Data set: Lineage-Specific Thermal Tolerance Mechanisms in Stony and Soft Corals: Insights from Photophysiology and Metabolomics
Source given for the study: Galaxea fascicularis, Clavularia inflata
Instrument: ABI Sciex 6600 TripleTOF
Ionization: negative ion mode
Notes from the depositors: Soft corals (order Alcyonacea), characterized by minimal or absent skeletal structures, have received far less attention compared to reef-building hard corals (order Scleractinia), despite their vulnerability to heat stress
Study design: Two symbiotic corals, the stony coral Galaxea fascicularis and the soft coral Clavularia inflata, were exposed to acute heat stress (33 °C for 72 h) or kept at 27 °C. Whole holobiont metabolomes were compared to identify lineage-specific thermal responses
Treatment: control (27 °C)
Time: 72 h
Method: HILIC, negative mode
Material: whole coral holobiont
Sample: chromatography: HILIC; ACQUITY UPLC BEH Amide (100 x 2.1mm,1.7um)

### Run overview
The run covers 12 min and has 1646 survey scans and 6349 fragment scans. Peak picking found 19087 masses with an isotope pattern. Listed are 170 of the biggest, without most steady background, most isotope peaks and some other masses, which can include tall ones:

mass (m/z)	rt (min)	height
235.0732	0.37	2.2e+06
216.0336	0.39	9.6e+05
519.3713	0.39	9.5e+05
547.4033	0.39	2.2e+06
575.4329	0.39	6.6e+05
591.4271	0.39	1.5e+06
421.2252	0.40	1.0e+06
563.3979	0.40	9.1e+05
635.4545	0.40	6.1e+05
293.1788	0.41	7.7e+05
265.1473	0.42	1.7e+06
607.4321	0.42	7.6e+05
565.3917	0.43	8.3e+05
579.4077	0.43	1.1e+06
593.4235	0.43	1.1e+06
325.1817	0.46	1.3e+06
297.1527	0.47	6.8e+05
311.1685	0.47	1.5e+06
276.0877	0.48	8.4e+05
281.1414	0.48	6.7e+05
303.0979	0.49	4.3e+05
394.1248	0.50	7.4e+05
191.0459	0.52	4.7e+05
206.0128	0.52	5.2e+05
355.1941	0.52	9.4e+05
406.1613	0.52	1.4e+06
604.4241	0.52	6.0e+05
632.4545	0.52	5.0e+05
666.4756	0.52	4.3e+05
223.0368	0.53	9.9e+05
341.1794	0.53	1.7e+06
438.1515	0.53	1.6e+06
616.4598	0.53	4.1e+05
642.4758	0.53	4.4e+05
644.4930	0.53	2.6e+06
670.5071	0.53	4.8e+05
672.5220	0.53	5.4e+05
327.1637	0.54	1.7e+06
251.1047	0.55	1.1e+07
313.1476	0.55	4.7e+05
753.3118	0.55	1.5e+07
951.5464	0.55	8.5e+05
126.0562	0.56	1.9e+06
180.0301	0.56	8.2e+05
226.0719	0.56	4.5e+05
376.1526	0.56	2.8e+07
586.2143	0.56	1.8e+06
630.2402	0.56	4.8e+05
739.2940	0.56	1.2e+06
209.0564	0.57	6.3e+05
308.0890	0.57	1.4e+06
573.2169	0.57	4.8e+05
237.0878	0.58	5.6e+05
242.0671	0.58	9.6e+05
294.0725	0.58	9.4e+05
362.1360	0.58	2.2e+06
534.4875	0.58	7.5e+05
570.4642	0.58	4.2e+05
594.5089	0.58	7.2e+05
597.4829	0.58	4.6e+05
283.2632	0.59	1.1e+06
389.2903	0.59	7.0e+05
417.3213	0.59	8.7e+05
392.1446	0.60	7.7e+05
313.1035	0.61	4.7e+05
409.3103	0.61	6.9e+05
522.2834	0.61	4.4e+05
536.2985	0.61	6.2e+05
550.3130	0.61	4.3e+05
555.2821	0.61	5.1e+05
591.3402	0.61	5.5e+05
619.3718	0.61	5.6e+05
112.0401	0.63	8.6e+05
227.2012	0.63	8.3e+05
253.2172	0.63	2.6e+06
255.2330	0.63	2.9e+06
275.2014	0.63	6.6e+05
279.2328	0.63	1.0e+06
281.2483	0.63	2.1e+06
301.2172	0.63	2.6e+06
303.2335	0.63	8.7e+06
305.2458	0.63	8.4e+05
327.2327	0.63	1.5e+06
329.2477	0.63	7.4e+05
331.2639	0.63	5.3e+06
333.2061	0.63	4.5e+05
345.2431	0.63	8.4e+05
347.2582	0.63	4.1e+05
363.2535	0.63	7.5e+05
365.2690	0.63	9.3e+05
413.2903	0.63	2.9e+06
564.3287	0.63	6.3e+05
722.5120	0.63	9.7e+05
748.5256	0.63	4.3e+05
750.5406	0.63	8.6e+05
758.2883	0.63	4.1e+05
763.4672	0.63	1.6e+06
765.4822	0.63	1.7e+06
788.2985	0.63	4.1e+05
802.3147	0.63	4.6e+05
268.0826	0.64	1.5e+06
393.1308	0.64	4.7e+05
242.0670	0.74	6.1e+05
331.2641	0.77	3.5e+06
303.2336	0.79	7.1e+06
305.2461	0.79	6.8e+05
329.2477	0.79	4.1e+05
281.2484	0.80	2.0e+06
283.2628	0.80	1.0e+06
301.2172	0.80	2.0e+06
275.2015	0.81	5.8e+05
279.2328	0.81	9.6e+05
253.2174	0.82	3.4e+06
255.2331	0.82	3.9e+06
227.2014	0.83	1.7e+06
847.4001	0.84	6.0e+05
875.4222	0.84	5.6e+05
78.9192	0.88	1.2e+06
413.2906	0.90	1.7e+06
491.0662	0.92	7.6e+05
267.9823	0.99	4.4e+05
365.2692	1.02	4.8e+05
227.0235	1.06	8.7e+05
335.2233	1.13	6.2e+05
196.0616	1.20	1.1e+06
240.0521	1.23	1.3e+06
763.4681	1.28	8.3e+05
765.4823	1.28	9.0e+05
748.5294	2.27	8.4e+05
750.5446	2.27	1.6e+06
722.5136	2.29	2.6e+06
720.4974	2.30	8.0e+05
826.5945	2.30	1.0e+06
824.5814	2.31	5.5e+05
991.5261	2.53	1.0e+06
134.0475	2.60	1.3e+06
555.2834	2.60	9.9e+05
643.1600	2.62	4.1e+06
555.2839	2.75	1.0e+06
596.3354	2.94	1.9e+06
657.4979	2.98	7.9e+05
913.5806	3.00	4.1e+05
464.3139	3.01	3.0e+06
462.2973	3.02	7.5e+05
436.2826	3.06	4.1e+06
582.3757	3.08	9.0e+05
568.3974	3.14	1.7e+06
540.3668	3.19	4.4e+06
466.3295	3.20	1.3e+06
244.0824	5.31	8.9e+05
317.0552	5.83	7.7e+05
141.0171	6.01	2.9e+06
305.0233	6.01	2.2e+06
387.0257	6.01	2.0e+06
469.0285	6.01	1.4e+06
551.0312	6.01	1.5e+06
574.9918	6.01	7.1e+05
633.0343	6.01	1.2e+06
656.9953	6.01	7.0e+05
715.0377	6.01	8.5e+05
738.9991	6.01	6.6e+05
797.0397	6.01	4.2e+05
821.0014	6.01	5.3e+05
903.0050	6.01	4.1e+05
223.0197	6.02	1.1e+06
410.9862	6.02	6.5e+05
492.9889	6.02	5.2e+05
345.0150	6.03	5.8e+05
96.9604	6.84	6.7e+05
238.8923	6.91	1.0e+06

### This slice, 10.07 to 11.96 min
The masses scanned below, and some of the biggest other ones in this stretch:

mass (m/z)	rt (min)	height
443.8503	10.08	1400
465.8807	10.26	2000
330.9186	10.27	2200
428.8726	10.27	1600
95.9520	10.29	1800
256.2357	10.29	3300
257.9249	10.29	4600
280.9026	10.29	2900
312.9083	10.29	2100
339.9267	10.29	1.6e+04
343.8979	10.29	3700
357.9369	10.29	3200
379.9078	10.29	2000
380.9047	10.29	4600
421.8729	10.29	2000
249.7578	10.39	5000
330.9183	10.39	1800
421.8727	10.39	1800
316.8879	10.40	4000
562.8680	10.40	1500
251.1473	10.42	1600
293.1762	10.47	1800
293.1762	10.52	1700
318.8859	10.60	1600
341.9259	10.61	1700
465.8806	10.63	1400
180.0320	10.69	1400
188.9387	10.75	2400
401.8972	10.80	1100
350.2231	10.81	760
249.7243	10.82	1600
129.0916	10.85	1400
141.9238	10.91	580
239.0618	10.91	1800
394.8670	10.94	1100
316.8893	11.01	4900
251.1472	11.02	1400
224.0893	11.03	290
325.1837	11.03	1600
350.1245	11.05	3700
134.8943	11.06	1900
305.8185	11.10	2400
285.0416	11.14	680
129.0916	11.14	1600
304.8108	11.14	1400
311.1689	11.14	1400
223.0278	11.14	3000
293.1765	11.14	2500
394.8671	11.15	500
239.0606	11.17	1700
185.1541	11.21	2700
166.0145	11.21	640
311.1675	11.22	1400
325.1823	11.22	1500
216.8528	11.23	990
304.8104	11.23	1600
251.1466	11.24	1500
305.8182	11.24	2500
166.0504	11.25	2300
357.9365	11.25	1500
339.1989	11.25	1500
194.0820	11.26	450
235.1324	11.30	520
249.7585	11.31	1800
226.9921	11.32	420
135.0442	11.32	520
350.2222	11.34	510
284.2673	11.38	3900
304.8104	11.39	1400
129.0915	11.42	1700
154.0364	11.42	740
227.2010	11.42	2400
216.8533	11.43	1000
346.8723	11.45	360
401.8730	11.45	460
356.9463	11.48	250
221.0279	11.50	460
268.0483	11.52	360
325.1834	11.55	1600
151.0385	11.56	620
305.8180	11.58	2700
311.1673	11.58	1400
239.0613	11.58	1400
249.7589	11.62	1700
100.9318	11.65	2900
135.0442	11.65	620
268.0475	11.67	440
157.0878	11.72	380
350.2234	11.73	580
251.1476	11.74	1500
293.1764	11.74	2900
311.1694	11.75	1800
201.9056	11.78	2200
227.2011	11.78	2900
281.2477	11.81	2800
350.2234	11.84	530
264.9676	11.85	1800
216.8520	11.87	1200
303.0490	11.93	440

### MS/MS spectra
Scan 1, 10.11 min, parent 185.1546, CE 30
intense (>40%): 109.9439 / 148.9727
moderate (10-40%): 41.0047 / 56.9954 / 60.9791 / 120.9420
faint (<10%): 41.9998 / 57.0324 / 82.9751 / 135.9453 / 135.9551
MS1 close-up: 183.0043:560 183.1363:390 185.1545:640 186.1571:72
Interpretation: Ion formula probably C11H21O2-. Much of the strong signal is not assigned to this ion.

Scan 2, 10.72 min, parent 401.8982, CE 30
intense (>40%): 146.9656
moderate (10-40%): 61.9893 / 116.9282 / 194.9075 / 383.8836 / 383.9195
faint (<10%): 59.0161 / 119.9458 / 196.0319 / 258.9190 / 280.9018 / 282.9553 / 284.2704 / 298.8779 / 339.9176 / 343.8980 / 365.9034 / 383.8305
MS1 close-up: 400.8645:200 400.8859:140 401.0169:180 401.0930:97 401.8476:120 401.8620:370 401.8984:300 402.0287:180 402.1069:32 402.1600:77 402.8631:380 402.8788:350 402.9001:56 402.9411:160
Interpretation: Likely inorganic or metal-containing ion. Estimated probability 0.80. The spectrum may be mixed.

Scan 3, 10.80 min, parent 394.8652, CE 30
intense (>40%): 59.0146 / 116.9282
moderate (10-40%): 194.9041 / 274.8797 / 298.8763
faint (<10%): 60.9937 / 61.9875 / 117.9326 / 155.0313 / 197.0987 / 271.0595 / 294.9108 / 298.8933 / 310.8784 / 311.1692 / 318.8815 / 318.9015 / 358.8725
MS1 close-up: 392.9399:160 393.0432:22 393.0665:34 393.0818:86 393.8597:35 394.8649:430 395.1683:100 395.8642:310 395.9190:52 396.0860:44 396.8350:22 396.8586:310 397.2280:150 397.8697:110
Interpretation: Likely inorganic or metal-containing ion. Estimated probability 0.80.

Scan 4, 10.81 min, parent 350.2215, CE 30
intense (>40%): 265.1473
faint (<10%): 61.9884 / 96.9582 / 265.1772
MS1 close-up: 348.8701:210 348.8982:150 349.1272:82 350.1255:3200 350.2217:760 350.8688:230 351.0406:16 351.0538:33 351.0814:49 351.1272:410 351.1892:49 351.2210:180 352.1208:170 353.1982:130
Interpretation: Ion formula probably C22H28N3O-. Estimated probability 0.68. The spectrum may be mixed.

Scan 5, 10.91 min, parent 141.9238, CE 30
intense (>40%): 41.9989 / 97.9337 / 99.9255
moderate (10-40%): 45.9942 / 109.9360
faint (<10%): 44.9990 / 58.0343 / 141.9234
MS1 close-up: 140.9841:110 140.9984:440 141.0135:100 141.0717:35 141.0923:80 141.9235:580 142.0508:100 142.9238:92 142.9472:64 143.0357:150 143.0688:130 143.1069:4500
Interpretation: Likely inorganic or metal-containing ion. Estimated probability 0.80.

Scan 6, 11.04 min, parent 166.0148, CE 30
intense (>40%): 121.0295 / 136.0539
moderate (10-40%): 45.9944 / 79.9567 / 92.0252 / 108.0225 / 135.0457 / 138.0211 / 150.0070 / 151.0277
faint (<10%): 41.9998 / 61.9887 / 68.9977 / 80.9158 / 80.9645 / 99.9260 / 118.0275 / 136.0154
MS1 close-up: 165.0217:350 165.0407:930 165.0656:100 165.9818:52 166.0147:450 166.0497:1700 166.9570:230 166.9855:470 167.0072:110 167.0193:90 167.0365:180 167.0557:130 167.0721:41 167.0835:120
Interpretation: Ion C7H4NO4-, likely [M-H]- of C7H5NO4; structure open. Much of the strong signal is not assigned to this ion. The spectrum may be mixed.

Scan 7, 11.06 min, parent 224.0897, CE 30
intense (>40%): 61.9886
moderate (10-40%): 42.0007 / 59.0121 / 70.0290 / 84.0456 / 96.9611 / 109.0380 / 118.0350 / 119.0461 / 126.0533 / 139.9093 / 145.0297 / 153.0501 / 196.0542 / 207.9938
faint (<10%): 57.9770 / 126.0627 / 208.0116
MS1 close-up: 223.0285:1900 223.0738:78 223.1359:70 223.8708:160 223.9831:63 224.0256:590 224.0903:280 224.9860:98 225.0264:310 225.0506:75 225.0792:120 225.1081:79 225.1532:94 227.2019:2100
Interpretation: Fragments with one fitting formula: 84.0456 C4H6NO-, 70.0290 C3H4NO-. The spectrum may be mixed.

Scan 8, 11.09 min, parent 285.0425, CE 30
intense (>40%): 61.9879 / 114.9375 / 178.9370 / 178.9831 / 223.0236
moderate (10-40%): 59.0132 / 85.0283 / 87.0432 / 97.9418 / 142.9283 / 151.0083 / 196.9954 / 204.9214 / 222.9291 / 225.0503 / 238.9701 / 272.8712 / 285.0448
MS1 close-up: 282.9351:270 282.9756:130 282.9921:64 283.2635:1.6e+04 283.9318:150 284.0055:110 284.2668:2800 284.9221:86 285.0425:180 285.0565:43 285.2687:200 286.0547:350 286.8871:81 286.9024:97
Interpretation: Likely inorganic or metal-containing ion. Estimated probability 0.80. The spectrum may be mixed.

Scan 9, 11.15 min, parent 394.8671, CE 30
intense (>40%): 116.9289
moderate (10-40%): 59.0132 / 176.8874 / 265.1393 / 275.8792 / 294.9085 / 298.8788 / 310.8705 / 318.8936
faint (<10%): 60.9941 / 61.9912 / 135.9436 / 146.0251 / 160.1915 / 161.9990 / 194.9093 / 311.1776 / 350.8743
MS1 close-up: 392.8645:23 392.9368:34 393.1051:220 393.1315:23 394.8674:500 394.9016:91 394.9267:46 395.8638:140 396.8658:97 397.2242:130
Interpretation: Likely inorganic or metal-containing ion. Estimated probability 0.80.

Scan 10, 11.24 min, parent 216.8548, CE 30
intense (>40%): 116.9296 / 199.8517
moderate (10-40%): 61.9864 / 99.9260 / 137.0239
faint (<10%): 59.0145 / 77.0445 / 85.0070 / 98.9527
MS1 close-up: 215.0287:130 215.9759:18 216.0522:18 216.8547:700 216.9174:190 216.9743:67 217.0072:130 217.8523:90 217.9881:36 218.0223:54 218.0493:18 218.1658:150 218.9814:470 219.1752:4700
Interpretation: Likely inorganic or metal-containing ion. Estimated probability 0.80.

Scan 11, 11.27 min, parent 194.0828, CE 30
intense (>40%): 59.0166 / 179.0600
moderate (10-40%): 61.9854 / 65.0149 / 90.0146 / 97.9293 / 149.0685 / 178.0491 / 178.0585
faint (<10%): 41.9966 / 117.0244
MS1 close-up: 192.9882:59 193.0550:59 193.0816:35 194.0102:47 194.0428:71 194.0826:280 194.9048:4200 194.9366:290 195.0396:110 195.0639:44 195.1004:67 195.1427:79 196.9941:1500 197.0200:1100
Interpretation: Ion formula probably C10H12NO3-. Much of the strong signal is not assigned to this ion.

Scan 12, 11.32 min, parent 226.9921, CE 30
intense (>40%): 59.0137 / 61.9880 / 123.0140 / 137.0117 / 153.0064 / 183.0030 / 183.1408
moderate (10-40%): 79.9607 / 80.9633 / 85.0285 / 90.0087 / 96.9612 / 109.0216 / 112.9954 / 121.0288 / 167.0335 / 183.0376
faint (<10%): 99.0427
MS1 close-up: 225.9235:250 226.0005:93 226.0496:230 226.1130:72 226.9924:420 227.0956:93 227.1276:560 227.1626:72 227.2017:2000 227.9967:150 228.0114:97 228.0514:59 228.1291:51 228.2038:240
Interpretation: Neutral losses: CO2 to 183.0030. The spectrum may be mixed.

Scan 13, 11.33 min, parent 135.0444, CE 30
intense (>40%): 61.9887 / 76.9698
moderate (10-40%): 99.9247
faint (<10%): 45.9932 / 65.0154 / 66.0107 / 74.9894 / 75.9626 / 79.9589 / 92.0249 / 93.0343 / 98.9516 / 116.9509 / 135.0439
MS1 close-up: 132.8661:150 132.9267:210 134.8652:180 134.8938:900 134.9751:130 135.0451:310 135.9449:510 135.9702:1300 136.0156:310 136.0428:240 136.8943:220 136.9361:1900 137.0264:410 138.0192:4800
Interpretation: Ion formula probably C8H7O2-. This scan alone may not settle the call. Much of the strong signal is not assigned to this ion. The spectrum may be mixed.

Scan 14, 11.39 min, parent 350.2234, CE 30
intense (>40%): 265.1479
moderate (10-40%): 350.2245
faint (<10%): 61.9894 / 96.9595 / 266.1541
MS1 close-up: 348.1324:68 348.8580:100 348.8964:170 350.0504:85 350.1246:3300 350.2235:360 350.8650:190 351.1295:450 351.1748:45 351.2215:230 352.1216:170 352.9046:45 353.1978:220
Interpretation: Ion formula probably C22H28N3O-. Estimated probability 0.68. The spectrum may be mixed.

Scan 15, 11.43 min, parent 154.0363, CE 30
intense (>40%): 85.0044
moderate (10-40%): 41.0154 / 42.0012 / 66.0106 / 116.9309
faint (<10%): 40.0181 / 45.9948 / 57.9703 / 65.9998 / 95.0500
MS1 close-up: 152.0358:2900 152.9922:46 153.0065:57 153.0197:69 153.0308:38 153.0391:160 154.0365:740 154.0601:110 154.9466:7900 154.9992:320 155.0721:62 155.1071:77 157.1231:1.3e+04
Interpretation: Ion C4H4N5O2-, likely [M-H]- of C4H5N5O2; structure open. Estimated probability 0.73.
Fragment ions:
- 85.0044: C2HN2O2- (loss of C2H3N3)
- 40.0181: C2H2N-
Candidates for C4H5N5O2 [M-H]-, with the chance of each:
- 0.15 2,4-diamino-5-nitroso-1H-pyrimidin-6-one, Nc1nc(N)c(N=O)c(=O)[nH]1
- 0.85 other

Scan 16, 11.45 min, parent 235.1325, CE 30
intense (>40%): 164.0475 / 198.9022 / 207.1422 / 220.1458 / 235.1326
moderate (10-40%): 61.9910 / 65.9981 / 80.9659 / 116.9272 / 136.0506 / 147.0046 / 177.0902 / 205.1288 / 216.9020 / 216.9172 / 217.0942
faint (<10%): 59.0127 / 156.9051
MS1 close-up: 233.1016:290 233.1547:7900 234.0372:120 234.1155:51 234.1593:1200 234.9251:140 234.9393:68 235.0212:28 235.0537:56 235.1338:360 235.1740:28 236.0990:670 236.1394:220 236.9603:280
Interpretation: Fragments with one fitting formula: 59.0127 C2H3O2-.

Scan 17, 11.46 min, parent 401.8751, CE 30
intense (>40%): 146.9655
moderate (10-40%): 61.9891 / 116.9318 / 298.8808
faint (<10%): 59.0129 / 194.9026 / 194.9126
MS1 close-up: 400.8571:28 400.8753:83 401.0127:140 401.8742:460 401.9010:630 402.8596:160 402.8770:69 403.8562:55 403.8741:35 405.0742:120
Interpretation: Likely inorganic or metal-containing ion. Estimated probability 0.80. The spectrum may be mixed.

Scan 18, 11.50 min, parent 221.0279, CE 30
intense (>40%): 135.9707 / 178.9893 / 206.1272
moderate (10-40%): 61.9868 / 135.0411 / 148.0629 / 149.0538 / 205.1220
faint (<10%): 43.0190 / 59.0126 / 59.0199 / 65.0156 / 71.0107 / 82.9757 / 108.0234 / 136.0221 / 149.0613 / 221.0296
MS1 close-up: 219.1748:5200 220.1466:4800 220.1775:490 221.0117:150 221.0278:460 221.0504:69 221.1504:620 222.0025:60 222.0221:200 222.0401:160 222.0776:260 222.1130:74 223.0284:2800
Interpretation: Fragments with one fitting formula: 59.0126 C2H3O2-, 43.0190 C2H3O-. The spectrum may be mixed.

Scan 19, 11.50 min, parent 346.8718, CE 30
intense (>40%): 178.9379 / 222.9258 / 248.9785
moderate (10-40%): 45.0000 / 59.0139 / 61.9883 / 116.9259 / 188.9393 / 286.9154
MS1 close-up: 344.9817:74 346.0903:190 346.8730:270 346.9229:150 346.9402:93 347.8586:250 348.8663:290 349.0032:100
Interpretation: Likely inorganic or metal-containing ion. Estimated probability 0.80.

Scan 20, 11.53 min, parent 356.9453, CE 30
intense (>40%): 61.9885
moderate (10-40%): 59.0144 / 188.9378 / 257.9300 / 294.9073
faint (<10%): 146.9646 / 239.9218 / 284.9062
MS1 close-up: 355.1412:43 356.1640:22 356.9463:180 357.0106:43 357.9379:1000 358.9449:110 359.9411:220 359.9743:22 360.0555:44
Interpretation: Fragments with one fitting formula: 59.0144 C2H3O2-. Tentative formulas, best first: C6H7N4O8P2S- 0.10.

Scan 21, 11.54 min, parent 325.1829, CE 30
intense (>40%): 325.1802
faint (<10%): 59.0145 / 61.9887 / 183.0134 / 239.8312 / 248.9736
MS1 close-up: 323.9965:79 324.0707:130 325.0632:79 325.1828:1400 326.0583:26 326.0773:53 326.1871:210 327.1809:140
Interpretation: Ion formula probably C18H29O3S-. This scan alone may not settle the call. Estimated probability 0.81.
Fragment ions:
- 325.1802: C18H29O3S- (precursor)
- 183.0134: C8H7O3S-
- 59.0145: C2H3O2-

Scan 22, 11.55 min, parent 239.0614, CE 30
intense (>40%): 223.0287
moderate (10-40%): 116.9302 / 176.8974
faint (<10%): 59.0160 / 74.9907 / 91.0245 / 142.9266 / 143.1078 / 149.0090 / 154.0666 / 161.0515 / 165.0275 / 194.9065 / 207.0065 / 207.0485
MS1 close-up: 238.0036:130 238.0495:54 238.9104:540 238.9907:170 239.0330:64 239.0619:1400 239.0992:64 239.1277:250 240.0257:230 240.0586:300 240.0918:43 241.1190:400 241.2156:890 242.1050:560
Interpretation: Tentative formulas, best first: C9H11N4O2S- 0.10.

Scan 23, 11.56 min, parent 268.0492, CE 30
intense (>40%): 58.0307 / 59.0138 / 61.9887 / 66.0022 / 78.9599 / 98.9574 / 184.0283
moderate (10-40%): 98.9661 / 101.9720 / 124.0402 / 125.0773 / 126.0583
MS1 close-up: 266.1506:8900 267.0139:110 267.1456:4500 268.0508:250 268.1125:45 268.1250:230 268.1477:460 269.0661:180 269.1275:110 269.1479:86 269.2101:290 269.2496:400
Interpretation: Fragments with one fitting formula: 59.0138 C2H3O2-, 58.0307 C2H4NO-. The spectrum may be mixed.

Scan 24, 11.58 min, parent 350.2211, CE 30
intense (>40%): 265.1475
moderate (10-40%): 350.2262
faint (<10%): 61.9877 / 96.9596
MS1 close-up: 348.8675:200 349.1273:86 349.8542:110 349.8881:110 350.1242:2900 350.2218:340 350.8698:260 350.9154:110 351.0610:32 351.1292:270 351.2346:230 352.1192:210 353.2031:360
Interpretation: Ion formula probably C22H28N3O-. Estimated probability 0.68. The spectrum may be mixed.

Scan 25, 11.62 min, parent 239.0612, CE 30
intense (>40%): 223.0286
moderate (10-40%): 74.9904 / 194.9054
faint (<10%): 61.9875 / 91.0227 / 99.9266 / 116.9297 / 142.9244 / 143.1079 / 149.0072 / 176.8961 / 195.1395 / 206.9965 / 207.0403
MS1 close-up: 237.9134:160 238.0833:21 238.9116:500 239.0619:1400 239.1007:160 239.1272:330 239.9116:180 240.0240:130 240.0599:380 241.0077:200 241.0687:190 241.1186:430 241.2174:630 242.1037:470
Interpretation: Tentative formulas, best first: C8H15O6S- 0.11; C9H11N4O2S- 0.10.

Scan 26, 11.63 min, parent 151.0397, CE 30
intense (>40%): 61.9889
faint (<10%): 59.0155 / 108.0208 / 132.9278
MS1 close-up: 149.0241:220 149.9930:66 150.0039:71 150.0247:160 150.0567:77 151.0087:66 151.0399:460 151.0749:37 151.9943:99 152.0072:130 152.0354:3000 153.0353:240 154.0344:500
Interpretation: Ion formula probably C8H7O3-. Much of the strong signal is not assigned to this ion.

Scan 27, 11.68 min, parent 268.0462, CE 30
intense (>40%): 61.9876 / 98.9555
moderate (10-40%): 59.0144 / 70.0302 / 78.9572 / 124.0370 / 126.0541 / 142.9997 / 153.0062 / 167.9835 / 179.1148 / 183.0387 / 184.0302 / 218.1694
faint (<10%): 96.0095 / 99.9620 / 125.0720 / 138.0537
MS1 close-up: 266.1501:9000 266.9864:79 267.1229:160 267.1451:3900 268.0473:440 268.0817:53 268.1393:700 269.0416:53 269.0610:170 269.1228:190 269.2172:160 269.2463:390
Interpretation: Fragments with one fitting formula: 70.0302 C3H4NO-, 59.0144 C2H3O2-. The spectrum may be mixed.

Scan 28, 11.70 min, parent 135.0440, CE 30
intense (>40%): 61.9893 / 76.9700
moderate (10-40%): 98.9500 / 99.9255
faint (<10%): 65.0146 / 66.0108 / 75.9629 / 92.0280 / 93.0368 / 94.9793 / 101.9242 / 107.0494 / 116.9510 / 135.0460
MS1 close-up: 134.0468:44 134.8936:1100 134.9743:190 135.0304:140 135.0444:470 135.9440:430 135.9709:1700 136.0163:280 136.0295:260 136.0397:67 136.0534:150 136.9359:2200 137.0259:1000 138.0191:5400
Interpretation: Ion formula probably C8H7O2-. This scan alone may not settle the call. Much of the strong signal is not assigned to this ion. The spectrum may be mixed.

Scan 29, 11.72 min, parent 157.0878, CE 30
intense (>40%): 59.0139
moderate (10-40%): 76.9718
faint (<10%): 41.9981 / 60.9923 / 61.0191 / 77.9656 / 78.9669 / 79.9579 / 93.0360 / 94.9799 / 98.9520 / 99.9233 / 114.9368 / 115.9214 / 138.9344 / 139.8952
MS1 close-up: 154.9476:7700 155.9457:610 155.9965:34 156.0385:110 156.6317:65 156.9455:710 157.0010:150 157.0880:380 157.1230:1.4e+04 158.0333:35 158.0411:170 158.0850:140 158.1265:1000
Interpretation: Ion formula probably C8H13O3-. Estimated probability 0.70. The spectrum may be mixed.
Fragment ions:
- 59.0139: C2H3O2- (loss of C6H10O)

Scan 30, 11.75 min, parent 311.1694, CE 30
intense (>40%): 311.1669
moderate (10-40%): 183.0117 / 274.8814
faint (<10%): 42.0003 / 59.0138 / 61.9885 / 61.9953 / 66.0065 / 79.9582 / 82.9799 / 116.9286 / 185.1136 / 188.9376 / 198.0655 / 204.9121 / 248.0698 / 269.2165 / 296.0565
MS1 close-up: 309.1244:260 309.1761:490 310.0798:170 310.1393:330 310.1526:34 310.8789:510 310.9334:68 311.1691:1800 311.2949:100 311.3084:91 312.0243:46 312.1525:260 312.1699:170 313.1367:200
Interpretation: Ion C17H27O3S-, likely [M-H]- of C17H28O3S; structure open.

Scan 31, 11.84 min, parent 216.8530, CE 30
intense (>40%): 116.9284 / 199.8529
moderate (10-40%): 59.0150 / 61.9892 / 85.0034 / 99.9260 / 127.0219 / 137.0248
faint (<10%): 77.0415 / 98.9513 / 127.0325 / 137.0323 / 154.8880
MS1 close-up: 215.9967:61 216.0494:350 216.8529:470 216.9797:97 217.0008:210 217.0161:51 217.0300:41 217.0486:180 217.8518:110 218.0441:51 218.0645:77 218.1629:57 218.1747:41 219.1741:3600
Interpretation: Likely inorganic or metal-containing ion. Estimated probability 0.80. The spectrum may be mixed.

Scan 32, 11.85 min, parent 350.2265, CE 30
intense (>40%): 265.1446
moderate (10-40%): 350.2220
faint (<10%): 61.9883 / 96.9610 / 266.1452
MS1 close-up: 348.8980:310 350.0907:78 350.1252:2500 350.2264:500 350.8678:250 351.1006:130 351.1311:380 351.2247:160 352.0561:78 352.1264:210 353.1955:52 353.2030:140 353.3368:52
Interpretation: Ion formula probably C22H28N3O-. Estimated probability 0.68. The spectrum may be mixed.

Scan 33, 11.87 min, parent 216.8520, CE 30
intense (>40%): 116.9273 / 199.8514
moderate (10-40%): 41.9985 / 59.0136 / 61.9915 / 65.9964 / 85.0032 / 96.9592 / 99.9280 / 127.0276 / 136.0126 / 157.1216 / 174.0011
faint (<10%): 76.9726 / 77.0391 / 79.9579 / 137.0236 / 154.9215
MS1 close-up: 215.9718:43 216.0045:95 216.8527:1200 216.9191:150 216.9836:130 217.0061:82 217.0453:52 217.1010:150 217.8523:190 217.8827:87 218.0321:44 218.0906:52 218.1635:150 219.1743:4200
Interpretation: Likely inorganic or metal-containing ion. Estimated probability 0.80.

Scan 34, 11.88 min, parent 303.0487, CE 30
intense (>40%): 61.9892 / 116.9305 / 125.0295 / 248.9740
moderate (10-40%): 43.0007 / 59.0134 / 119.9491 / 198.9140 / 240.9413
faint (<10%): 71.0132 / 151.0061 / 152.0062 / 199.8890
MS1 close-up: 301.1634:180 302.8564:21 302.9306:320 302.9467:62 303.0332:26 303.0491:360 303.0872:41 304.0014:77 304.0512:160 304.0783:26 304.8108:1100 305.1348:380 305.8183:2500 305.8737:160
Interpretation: Fragments with one fitting formula: 71.0132 C3H3O2-, 59.0134 C2H3O2-. The spectrum may be mixed.

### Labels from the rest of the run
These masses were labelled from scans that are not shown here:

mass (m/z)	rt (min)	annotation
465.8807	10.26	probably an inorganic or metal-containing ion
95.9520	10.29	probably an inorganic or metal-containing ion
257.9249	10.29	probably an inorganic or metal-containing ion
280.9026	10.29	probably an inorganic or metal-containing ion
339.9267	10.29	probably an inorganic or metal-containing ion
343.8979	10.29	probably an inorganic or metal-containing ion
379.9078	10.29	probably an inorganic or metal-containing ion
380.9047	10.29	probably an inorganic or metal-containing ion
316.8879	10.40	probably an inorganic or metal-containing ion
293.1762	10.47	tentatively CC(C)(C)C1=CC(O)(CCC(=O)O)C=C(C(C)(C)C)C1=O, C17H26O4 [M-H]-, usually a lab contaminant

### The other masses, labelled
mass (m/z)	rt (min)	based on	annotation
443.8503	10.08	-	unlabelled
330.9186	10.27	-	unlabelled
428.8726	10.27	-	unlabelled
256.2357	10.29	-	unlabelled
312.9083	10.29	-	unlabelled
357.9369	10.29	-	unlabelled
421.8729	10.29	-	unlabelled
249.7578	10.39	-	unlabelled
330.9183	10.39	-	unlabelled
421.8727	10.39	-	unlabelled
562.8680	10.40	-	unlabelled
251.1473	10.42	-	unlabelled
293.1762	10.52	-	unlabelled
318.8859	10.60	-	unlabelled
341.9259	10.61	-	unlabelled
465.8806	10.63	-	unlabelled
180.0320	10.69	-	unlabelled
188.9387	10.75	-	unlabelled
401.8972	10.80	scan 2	probably an inorganic or metal-containing ion
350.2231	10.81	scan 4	tentatively C22H28N3O- (the spectrum may be mixed)
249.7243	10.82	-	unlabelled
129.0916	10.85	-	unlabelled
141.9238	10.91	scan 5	probably an inorganic or metal-containing ion
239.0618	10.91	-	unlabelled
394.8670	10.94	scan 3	probably an inorganic or metal-containing ion
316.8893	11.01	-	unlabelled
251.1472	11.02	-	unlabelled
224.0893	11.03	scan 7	unlabelled
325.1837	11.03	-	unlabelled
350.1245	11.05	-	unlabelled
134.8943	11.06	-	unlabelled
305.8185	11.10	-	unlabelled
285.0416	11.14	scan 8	probably an inorganic or metal-containing ion
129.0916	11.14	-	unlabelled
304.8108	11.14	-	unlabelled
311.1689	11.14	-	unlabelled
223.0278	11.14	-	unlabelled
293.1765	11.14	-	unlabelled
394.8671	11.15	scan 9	probably an inorganic or metal-containing ion
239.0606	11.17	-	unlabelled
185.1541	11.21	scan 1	tentatively C11H21O2- (the spectrum may be mixed)
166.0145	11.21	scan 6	probably C7H5NO4 [M-H]- (the spectrum may be mixed)
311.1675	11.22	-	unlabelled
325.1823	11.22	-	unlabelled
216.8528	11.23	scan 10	probably an inorganic or metal-containing ion
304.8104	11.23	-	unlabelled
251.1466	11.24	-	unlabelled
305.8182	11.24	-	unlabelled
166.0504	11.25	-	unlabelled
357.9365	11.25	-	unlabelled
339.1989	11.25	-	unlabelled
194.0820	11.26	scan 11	tentatively C10H12NO3- (the spectrum may be mixed)
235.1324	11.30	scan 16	unlabelled
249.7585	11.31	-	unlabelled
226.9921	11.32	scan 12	unlabelled
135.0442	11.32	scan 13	tentatively C8H7O2- (the spectrum may be mixed)
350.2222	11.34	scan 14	tentatively C22H28N3O- (the spectrum may be mixed)
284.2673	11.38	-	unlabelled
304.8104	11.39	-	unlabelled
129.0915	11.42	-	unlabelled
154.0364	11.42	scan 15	probably C4H5N5O2 [M-H]-
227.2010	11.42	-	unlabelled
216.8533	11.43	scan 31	probably an inorganic or metal-containing ion
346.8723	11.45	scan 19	probably an inorganic or metal-containing ion
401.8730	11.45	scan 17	probably an inorganic or metal-containing ion
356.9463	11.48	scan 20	unlabelled
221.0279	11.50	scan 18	unlabelled
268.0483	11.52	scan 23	unlabelled
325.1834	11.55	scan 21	tentatively C18H29O3S-
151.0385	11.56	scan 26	tentatively C8H7O3- (the spectrum may be mixed)
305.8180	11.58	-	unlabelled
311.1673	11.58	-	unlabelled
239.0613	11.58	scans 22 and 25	unlabelled
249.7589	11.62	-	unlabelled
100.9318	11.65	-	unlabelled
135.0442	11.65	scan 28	tentatively C8H7O2- (the spectrum may be mixed)
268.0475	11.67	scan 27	unlabelled
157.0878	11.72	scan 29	tentatively C8H13O3- (the spectrum may be mixed)
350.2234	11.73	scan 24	tentatively C22H28N3O- (the spectrum may be mixed)
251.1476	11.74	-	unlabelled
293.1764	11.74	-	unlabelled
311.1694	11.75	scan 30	probably C17H28O3S [M-H]-
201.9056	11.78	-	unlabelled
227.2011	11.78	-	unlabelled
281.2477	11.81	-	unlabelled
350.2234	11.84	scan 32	tentatively C22H28N3O- (the spectrum may be mixed)
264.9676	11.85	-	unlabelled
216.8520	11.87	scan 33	probably an inorganic or metal-containing ion
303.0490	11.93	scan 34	unlabelled